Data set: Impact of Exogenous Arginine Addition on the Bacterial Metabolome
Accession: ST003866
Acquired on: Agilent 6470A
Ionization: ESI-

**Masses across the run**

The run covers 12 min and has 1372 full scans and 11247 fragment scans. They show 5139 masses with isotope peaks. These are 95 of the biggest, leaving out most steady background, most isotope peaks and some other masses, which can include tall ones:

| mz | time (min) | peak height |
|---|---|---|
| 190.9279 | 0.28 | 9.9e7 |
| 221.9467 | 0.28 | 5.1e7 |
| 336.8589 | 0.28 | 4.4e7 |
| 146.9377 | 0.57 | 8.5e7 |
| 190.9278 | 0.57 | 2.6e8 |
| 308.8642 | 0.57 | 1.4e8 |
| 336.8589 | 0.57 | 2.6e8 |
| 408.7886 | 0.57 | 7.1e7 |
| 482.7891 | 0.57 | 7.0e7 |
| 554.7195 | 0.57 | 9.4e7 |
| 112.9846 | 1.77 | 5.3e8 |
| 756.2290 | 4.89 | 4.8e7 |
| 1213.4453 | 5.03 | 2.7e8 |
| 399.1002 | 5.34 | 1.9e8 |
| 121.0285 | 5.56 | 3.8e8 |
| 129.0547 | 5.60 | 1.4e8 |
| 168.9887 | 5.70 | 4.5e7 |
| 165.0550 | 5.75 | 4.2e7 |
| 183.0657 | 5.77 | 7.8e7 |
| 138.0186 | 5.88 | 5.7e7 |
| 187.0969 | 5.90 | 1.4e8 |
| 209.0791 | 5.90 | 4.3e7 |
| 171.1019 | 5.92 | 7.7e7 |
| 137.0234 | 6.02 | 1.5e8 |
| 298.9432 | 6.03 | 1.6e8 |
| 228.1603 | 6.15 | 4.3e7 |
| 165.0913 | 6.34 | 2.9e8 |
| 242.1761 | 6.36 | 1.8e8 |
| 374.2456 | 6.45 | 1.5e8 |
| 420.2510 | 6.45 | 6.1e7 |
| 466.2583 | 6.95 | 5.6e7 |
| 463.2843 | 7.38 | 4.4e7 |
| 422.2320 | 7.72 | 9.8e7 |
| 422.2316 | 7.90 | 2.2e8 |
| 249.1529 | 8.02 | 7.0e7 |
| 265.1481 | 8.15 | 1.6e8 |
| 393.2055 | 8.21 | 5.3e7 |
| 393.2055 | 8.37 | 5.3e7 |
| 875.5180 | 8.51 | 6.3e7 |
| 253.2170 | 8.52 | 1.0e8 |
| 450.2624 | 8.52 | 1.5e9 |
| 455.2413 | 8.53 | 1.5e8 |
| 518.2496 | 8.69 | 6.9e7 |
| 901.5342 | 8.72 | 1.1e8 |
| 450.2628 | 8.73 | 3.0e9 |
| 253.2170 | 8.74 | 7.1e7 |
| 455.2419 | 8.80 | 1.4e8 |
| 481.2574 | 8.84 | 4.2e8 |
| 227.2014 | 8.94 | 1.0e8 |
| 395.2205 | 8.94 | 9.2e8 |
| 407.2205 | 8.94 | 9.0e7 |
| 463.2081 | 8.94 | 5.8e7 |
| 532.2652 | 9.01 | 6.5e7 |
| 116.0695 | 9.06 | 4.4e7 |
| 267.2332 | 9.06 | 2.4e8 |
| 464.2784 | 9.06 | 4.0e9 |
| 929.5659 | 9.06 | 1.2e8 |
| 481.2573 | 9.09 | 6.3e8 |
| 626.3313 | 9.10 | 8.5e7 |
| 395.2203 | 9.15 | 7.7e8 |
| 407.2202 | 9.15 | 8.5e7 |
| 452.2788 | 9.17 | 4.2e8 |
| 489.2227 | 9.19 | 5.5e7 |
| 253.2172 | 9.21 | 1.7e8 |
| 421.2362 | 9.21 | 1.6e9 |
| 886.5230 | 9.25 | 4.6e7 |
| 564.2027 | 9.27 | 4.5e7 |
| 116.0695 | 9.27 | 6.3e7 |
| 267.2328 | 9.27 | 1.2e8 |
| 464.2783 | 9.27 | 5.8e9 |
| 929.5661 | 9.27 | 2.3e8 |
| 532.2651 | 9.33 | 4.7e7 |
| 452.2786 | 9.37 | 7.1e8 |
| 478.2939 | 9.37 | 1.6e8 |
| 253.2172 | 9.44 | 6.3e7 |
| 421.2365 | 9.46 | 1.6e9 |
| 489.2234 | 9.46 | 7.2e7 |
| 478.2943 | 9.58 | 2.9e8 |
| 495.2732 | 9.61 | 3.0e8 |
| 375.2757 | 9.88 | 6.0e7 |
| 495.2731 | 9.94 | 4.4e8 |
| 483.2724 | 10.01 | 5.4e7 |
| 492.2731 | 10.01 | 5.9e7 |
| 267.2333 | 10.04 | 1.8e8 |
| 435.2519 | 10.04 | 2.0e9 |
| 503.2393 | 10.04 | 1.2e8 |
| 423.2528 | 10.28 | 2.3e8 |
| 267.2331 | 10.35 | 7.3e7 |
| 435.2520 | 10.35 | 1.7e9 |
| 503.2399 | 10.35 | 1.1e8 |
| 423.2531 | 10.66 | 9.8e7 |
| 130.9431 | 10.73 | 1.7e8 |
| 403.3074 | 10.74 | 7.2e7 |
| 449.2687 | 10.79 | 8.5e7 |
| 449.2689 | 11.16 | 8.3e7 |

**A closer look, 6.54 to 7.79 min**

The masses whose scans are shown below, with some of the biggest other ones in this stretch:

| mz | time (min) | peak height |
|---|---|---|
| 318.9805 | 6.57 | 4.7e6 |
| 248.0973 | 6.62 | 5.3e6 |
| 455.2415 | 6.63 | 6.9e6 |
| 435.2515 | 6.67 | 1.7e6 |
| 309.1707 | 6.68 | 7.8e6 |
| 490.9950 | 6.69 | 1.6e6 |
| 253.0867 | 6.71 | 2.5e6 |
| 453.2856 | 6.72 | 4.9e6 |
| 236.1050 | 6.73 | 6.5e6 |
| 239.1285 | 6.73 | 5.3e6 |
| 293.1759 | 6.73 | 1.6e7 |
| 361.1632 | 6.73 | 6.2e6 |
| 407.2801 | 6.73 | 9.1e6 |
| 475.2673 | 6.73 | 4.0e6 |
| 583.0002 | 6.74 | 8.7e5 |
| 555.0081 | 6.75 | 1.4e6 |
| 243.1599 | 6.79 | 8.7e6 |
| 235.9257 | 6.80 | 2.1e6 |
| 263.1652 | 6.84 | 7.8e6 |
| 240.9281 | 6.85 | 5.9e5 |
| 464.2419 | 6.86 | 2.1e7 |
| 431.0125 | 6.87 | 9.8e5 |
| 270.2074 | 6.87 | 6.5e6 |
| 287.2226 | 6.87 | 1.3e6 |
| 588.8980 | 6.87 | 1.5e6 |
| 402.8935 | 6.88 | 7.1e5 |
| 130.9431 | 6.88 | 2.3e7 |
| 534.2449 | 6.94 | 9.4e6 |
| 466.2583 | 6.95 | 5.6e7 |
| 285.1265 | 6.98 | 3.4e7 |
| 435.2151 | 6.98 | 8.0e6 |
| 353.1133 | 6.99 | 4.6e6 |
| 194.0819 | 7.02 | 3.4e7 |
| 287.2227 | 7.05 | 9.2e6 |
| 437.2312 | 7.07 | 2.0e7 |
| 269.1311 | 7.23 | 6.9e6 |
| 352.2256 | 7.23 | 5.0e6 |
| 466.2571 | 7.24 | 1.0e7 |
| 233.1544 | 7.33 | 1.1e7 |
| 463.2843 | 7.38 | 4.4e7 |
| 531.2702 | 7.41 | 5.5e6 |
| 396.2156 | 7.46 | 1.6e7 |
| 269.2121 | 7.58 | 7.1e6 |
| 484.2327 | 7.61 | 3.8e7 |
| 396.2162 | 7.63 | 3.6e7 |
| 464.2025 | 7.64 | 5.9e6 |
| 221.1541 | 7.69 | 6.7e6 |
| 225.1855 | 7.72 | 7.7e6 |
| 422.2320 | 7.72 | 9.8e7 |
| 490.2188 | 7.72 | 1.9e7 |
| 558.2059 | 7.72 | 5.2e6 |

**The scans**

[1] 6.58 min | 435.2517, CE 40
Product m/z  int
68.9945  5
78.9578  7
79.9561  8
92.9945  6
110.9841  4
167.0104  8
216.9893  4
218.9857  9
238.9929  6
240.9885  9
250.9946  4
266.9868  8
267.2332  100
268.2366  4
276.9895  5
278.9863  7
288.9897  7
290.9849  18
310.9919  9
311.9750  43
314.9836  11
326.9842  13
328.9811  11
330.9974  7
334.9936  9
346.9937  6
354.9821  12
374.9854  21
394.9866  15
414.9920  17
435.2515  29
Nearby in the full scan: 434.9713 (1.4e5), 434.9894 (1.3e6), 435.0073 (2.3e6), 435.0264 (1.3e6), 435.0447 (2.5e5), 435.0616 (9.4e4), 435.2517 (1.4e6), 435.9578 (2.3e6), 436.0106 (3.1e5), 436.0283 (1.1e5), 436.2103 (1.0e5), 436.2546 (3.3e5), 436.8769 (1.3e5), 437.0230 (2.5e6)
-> Ion C21H40O7P-, likely [M-H]- of C21H41O7P; structure open. The spectrum may be mixed.

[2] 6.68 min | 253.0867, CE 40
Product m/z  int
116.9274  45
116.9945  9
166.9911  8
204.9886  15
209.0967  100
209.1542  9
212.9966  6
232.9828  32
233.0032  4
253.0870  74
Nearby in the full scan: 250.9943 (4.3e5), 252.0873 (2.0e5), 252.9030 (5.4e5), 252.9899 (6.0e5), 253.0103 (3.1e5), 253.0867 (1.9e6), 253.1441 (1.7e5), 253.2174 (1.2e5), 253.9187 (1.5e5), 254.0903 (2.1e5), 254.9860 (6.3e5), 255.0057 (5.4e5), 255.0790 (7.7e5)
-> Ion C16H13O3-, likely [M-H]- of C16H14O3; structure open. Estimated probability 0.99.
Peak formulas, by exact mass:
- m/z 253.0870 precursor
- m/z 209.0967 C15H13O- loss of CO2

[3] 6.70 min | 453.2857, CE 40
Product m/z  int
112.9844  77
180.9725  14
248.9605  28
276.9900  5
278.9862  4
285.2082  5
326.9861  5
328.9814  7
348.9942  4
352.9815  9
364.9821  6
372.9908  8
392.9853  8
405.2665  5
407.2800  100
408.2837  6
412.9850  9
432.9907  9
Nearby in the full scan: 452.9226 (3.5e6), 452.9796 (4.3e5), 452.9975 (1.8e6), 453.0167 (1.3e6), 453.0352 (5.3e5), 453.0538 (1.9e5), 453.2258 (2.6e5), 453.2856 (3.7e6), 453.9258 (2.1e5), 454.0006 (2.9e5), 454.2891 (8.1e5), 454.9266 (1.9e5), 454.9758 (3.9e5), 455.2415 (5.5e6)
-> Composition C25H41O7-; not identified further. Some main peaks are unassigned, so the spectrum may be mixed. The spectrum may be mixed.

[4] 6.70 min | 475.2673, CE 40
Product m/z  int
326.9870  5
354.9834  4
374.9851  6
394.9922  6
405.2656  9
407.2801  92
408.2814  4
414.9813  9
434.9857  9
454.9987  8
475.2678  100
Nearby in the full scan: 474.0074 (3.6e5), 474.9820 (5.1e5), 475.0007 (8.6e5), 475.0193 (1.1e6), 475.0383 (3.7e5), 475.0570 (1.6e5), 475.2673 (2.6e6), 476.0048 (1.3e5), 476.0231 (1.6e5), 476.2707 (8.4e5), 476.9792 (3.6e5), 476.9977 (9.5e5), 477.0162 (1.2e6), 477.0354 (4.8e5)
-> Elutes with scan 3, and the two masses fit one molecule, C24H40O5, as [M+HCOO]- there and [M-H+HCOONa]- here. That would make the ion C25H40NaO7-.
Peak formulas, by exact mass:
- m/z 475.2678 precursor
- m/z 407.2801 C24H39O5- loss of CHNaO2

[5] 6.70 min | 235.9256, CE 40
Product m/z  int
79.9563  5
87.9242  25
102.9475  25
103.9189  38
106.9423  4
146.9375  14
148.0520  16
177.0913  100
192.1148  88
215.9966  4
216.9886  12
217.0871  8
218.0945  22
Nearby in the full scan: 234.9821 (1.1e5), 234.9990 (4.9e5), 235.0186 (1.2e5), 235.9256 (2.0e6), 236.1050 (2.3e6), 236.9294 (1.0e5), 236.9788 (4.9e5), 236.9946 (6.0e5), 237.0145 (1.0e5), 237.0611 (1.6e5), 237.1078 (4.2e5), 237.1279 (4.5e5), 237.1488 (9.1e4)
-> Reads as iron adduct ion (FeC4H4O8-). Estimated probability 0.58. The spectrum may be mixed.

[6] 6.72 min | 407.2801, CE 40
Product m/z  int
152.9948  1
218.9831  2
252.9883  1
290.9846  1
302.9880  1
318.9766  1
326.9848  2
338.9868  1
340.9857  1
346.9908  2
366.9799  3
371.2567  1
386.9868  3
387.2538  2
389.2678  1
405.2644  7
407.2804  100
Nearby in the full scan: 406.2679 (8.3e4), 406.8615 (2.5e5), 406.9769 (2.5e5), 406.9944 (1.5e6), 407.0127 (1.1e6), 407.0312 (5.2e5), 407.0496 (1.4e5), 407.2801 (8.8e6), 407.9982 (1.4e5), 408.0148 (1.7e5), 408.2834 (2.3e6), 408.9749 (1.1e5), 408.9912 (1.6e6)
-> Elutes with scan 3, and the two masses fit one molecule, C24H40O5, as [M+HCOO]- there and [M-H]- here. The ion is then C24H39O5-.

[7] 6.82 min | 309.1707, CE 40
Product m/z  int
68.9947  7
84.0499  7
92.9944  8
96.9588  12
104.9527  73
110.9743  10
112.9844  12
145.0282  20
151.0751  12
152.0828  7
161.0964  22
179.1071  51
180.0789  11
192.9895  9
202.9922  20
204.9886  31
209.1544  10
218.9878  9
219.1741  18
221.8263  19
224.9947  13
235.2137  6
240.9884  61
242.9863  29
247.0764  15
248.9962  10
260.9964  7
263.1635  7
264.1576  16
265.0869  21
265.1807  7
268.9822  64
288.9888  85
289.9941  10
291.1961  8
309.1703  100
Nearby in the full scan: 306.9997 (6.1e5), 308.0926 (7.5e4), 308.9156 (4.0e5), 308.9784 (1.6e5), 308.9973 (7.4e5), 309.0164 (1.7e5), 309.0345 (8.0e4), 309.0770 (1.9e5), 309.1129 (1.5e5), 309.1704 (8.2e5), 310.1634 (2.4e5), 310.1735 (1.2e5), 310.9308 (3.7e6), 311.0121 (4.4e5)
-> Ion formula probably C17H25O5-. Some main peaks are unassigned, so the spectrum may be mixed. The spectrum may be mixed.

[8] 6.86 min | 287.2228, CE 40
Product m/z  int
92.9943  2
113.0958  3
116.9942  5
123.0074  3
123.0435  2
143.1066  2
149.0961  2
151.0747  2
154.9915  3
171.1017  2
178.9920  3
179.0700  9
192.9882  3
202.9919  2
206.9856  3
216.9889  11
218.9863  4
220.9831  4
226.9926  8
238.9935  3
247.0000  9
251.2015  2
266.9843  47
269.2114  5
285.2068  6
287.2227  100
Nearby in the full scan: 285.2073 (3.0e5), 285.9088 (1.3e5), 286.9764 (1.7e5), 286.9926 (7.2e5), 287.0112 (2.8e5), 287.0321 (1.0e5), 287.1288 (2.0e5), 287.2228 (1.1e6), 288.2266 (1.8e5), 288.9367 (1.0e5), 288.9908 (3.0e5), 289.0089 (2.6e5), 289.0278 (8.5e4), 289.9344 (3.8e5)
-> Ion formula probably C16H31O4-. This scan alone may not settle the call. The spectrum may be mixed.

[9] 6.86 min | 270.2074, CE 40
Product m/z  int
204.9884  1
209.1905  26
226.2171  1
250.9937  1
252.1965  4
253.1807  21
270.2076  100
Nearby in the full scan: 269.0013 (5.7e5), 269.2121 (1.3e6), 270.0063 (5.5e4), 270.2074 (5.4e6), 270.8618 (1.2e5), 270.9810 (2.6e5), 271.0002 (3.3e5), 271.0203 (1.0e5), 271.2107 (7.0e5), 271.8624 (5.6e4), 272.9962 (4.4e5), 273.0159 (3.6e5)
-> Ion C15H28NO3-, likely [M-H]- of C15H29NO3; structure open. Estimated probability 0.99. Likely class: Fatty Acyls.
Peak formulas, by exact mass:
- m/z 270.2076 precursor
- m/z 253.1807 C15H25O3- loss of NH3
- m/z 252.1965 C15H26NO2- loss of H2O
- m/z 226.2171 C14H28NO- loss of CO2
- m/z 209.1905 C14H25O- loss of CH3NO2
Possible structures for C15H29NO3 [M-H]- (probability):
- 15-amino-15-oxopentadecanoic acid, NC(=O)CCCCCCCCCCCCCC(=O)O (in silico), p=0.20
- other, p=0.80

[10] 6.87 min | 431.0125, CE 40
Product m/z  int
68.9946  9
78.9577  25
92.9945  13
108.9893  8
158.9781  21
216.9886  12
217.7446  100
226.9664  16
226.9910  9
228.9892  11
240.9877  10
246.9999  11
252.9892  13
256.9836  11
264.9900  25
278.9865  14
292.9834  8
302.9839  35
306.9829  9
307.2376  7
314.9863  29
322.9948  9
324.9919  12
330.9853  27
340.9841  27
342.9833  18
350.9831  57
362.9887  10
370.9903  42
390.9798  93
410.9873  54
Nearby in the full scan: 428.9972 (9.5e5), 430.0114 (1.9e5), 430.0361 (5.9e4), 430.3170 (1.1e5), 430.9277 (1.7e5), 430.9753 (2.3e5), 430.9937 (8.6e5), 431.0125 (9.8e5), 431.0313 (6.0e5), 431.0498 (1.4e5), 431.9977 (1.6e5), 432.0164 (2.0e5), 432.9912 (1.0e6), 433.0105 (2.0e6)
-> Reads as inorganic or metal-containing ion. This scan alone may not settle the call. Estimated probability 0.78. The spectrum may be mixed.

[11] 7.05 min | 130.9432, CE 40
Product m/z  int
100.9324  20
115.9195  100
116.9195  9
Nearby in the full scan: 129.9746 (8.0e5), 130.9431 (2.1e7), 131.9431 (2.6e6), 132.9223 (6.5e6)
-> Reads as inorganic or metal-containing ion. Estimated probability 0.80.

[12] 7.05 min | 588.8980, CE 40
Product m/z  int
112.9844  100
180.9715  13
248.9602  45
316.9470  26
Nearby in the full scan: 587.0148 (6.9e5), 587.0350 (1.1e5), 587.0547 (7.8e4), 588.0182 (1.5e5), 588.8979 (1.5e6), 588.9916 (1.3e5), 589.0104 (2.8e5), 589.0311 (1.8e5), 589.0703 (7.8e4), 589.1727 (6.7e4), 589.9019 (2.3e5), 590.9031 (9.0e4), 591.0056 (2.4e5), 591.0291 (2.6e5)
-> Reads as inorganic or metal-containing ion. Estimated probability 0.80.

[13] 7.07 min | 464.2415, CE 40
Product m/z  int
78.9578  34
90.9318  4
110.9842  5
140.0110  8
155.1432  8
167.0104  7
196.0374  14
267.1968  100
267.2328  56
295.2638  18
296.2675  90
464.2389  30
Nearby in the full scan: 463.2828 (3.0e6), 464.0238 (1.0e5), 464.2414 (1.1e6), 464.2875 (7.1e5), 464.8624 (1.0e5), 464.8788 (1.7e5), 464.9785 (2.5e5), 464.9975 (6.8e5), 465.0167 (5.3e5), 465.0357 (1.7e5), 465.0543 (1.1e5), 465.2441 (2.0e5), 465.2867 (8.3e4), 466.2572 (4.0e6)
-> Probably PE 16:1, C21H40NO8P, as [M-H]-. Estimated probability 0.87. The spectrum may be mixed.
Peak formulas, by exact mass:
- m/z 464.2389 precursor
- m/z 295.2638 C19H35O2-
- m/z 267.2328 C17H31O2-
- m/z 267.1968 C19H25N-•
- m/z 196.0374 C5H11NO5P-
- m/z 167.0104 C4H8O5P-
- m/z 155.1432 C10H19O-
- m/z 140.0110 C2H7NO4P-
- m/z 110.9842 CH4O4P-
- m/z 78.9578 O3P-

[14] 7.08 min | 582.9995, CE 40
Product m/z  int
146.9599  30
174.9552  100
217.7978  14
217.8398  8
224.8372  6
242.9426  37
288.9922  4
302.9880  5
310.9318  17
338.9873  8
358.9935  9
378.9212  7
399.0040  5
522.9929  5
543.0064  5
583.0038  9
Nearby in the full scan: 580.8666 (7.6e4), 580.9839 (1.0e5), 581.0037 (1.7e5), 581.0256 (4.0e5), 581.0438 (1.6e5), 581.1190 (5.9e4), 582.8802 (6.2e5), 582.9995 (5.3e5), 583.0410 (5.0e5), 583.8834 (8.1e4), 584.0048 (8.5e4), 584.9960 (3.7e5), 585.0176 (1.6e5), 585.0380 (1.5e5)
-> Reads as inorganic or metal-containing ion. Estimated probability 0.80. The spectrum may be mixed.

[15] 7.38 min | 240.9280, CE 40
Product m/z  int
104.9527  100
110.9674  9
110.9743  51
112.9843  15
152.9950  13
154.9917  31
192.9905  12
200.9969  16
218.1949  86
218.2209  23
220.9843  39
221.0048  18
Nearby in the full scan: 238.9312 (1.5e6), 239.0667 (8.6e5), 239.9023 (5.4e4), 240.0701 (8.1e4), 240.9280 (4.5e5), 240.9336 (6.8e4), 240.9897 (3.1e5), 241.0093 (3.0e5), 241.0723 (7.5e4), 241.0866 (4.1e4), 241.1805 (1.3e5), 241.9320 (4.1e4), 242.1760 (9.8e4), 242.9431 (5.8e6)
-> Reads as inorganic or metal-containing ion. This scan alone may not settle the call. Estimated probability 0.78. The spectrum may be mixed.

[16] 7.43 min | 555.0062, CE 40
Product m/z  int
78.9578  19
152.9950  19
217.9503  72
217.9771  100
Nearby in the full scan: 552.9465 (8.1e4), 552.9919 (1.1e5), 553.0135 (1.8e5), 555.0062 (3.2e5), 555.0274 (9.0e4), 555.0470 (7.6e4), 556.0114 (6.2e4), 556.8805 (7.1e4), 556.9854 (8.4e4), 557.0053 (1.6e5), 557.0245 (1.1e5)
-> Reads as inorganic or metal-containing ion. Estimated probability 0.65.

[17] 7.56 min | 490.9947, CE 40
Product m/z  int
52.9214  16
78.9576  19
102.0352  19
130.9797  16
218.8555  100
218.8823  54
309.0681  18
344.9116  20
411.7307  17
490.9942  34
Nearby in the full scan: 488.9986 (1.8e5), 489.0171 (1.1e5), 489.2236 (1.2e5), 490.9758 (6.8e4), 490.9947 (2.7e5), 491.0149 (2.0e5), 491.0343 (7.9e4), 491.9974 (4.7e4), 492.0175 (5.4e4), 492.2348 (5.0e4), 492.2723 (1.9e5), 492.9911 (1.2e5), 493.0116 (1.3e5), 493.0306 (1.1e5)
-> Reads as inorganic or metal-containing ion. Estimated probability 0.65. The spectrum may be mixed.

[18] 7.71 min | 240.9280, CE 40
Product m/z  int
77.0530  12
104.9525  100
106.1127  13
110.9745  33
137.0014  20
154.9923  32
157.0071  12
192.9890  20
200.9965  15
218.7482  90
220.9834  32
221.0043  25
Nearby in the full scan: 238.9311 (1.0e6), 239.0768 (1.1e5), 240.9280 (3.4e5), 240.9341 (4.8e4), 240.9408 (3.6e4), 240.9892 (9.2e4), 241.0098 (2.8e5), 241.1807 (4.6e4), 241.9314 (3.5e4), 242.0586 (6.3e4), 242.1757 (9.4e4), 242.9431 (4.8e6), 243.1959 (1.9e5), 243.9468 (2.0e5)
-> Reads as inorganic or metal-containing ion. Estimated probability 0.80. The spectrum may be mixed.

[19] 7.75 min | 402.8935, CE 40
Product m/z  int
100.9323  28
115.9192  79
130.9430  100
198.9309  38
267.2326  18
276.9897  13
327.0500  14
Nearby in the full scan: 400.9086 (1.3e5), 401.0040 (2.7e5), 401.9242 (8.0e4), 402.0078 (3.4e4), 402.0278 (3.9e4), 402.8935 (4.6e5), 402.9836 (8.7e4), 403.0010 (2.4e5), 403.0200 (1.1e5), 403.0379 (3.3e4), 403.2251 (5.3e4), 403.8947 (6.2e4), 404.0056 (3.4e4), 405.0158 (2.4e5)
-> Reads as inorganic or metal-containing ion. Estimated probability 0.80. The spectrum may be mixed.

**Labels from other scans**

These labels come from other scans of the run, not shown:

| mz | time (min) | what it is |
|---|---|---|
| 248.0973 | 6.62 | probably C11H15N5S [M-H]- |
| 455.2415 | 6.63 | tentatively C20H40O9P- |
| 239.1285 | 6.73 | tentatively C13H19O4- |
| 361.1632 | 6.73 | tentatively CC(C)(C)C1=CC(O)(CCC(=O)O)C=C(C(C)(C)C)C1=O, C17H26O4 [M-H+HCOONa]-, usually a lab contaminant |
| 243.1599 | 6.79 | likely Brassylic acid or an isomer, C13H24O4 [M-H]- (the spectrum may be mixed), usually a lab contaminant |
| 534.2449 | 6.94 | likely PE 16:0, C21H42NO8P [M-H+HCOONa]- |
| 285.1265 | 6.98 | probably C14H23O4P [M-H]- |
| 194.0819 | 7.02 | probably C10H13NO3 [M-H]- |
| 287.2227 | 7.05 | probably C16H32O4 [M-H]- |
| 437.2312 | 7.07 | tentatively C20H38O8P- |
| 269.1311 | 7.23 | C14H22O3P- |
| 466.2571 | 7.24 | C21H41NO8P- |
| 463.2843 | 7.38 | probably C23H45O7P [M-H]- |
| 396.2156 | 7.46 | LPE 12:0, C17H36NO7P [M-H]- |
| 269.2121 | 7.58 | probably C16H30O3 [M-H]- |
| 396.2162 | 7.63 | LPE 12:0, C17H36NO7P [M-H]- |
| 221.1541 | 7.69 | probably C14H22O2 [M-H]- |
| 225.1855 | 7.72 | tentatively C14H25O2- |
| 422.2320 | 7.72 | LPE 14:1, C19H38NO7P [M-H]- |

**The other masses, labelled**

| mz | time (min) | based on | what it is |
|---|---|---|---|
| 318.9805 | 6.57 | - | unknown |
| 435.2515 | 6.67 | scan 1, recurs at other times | probably C21H41O7P [M-H]- (the spectrum may be mixed) (perhaps background, or a peak's tail) |
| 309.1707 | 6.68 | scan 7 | tentatively C17H25O5- (the spectrum may be mixed) |
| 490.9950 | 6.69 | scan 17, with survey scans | probably an isotope peak of 488.9984 |
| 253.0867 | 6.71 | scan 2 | probably C16H14O3 [M-H]- |
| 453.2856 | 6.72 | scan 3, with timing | probably [M+HCOO]- of the molecule that gives 407.2801 (C24H40O5) |
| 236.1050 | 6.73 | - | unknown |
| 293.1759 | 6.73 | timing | probably [M-H]- of the molecule that gives 361.1632 (tentatively CC(C)(C)C1=CC(O)(CCC(=O)O)C=C(C(C)(C)C)C1=O), usually a lab contaminant |
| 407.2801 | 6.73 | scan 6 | probably C24H39O5-, which with 453.2856 and 475.2673 fits [M-H]- of C24H40O5 |
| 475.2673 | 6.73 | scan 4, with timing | probably [M-H+HCOONa]- of the molecule that gives 407.2801 (C24H40O5) |
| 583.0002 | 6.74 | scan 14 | probably an inorganic or metal-containing ion |
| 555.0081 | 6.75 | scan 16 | probably an inorganic or metal-containing ion |
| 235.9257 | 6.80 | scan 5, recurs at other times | probably an iron adduct ion (perhaps background, or a peak's tail) |
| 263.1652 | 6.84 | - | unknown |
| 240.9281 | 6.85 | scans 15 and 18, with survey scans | probably an isotope peak of 238.9312 |
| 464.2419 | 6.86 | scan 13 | likely PE 16:1, C21H40NO8P [M-H]- (the spectrum may be mixed) |
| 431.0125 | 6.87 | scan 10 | probably an inorganic or metal-containing ion |
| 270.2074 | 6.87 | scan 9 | probably C15H29NO3 [M-H]- |
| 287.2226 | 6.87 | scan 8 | tentatively C16H31O4- (the spectrum may be mixed) |
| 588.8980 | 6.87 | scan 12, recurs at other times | probably an inorganic or metal-containing ion (perhaps background, or a peak's tail) |
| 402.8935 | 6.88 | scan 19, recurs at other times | probably an inorganic or metal-containing ion (perhaps background, or a peak's tail) |
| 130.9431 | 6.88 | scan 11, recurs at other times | probably an inorganic or metal-containing ion (perhaps background, or a peak's tail) |
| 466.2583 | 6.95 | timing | probably [M-H]- of the molecule that gives 534.2449 (likely PE 16:0) |
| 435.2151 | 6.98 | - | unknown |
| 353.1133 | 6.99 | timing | probably [M-H+HCOONa]- of the molecule that gives 285.1265 (C14H23O4P) |
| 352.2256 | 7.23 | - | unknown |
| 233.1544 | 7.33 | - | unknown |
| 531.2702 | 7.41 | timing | probably [M-H+HCOONa]- of the molecule that gives 463.2843 (C23H45O7P) |
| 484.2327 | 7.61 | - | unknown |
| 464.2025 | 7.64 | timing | probably [M-H+HCOONa]- of the molecule that gives 396.2162 (LPE 12:0) |
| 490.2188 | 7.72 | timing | probably [M-H+HCOONa]- of the molecule that gives 422.2320 (LPE 14:1) |
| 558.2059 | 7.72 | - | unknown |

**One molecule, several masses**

- At 6.73 min, 2 masses probably come from one molecule, tentatively CC(C)(C)C1=CC(O)(CCC(=O)O)C=C(C(C)(C)C)C1=O (C17H26O4), usually a lab contaminant: 361.1632 [M-H+HCOONa]- and 293.1759 [M-H]-.
- At 6.73 min, 3 masses probably come from one molecule, C24H40O5: 407.2801 [M-H]-, 453.2856 [M+HCOO]- and 475.2673 [M-H+HCOONa]-.
- At 6.94 min, 2 masses probably come from one molecule, likely PE 16:0 (C21H42NO8P): 534.2449 [M-H+HCOONa]- and 466.2583 [M-H]-.
- At 6.98 min, 2 masses probably come from one molecule, C14H23O4P: 285.1265 [M-H]- and 353.1133 [M-H+HCOONa]-.
- At 7.38 min, 2 masses probably come from one molecule, C23H45O7P: 463.2843 [M-H]- and 531.2702 [M-H+HCOONa]-.
- At 7.63 min, 2 masses probably come from one molecule, LPE 12:0 (C17H36NO7P): 396.2162 [M-H]- and 464.2025 [M-H+HCOONa]-.
- At 7.72 min, 2 masses probably come from one molecule, LPE 14:1 (C19H38NO7P): 422.2320 [M-H]- and 490.2188 [M-H+HCOONa]-.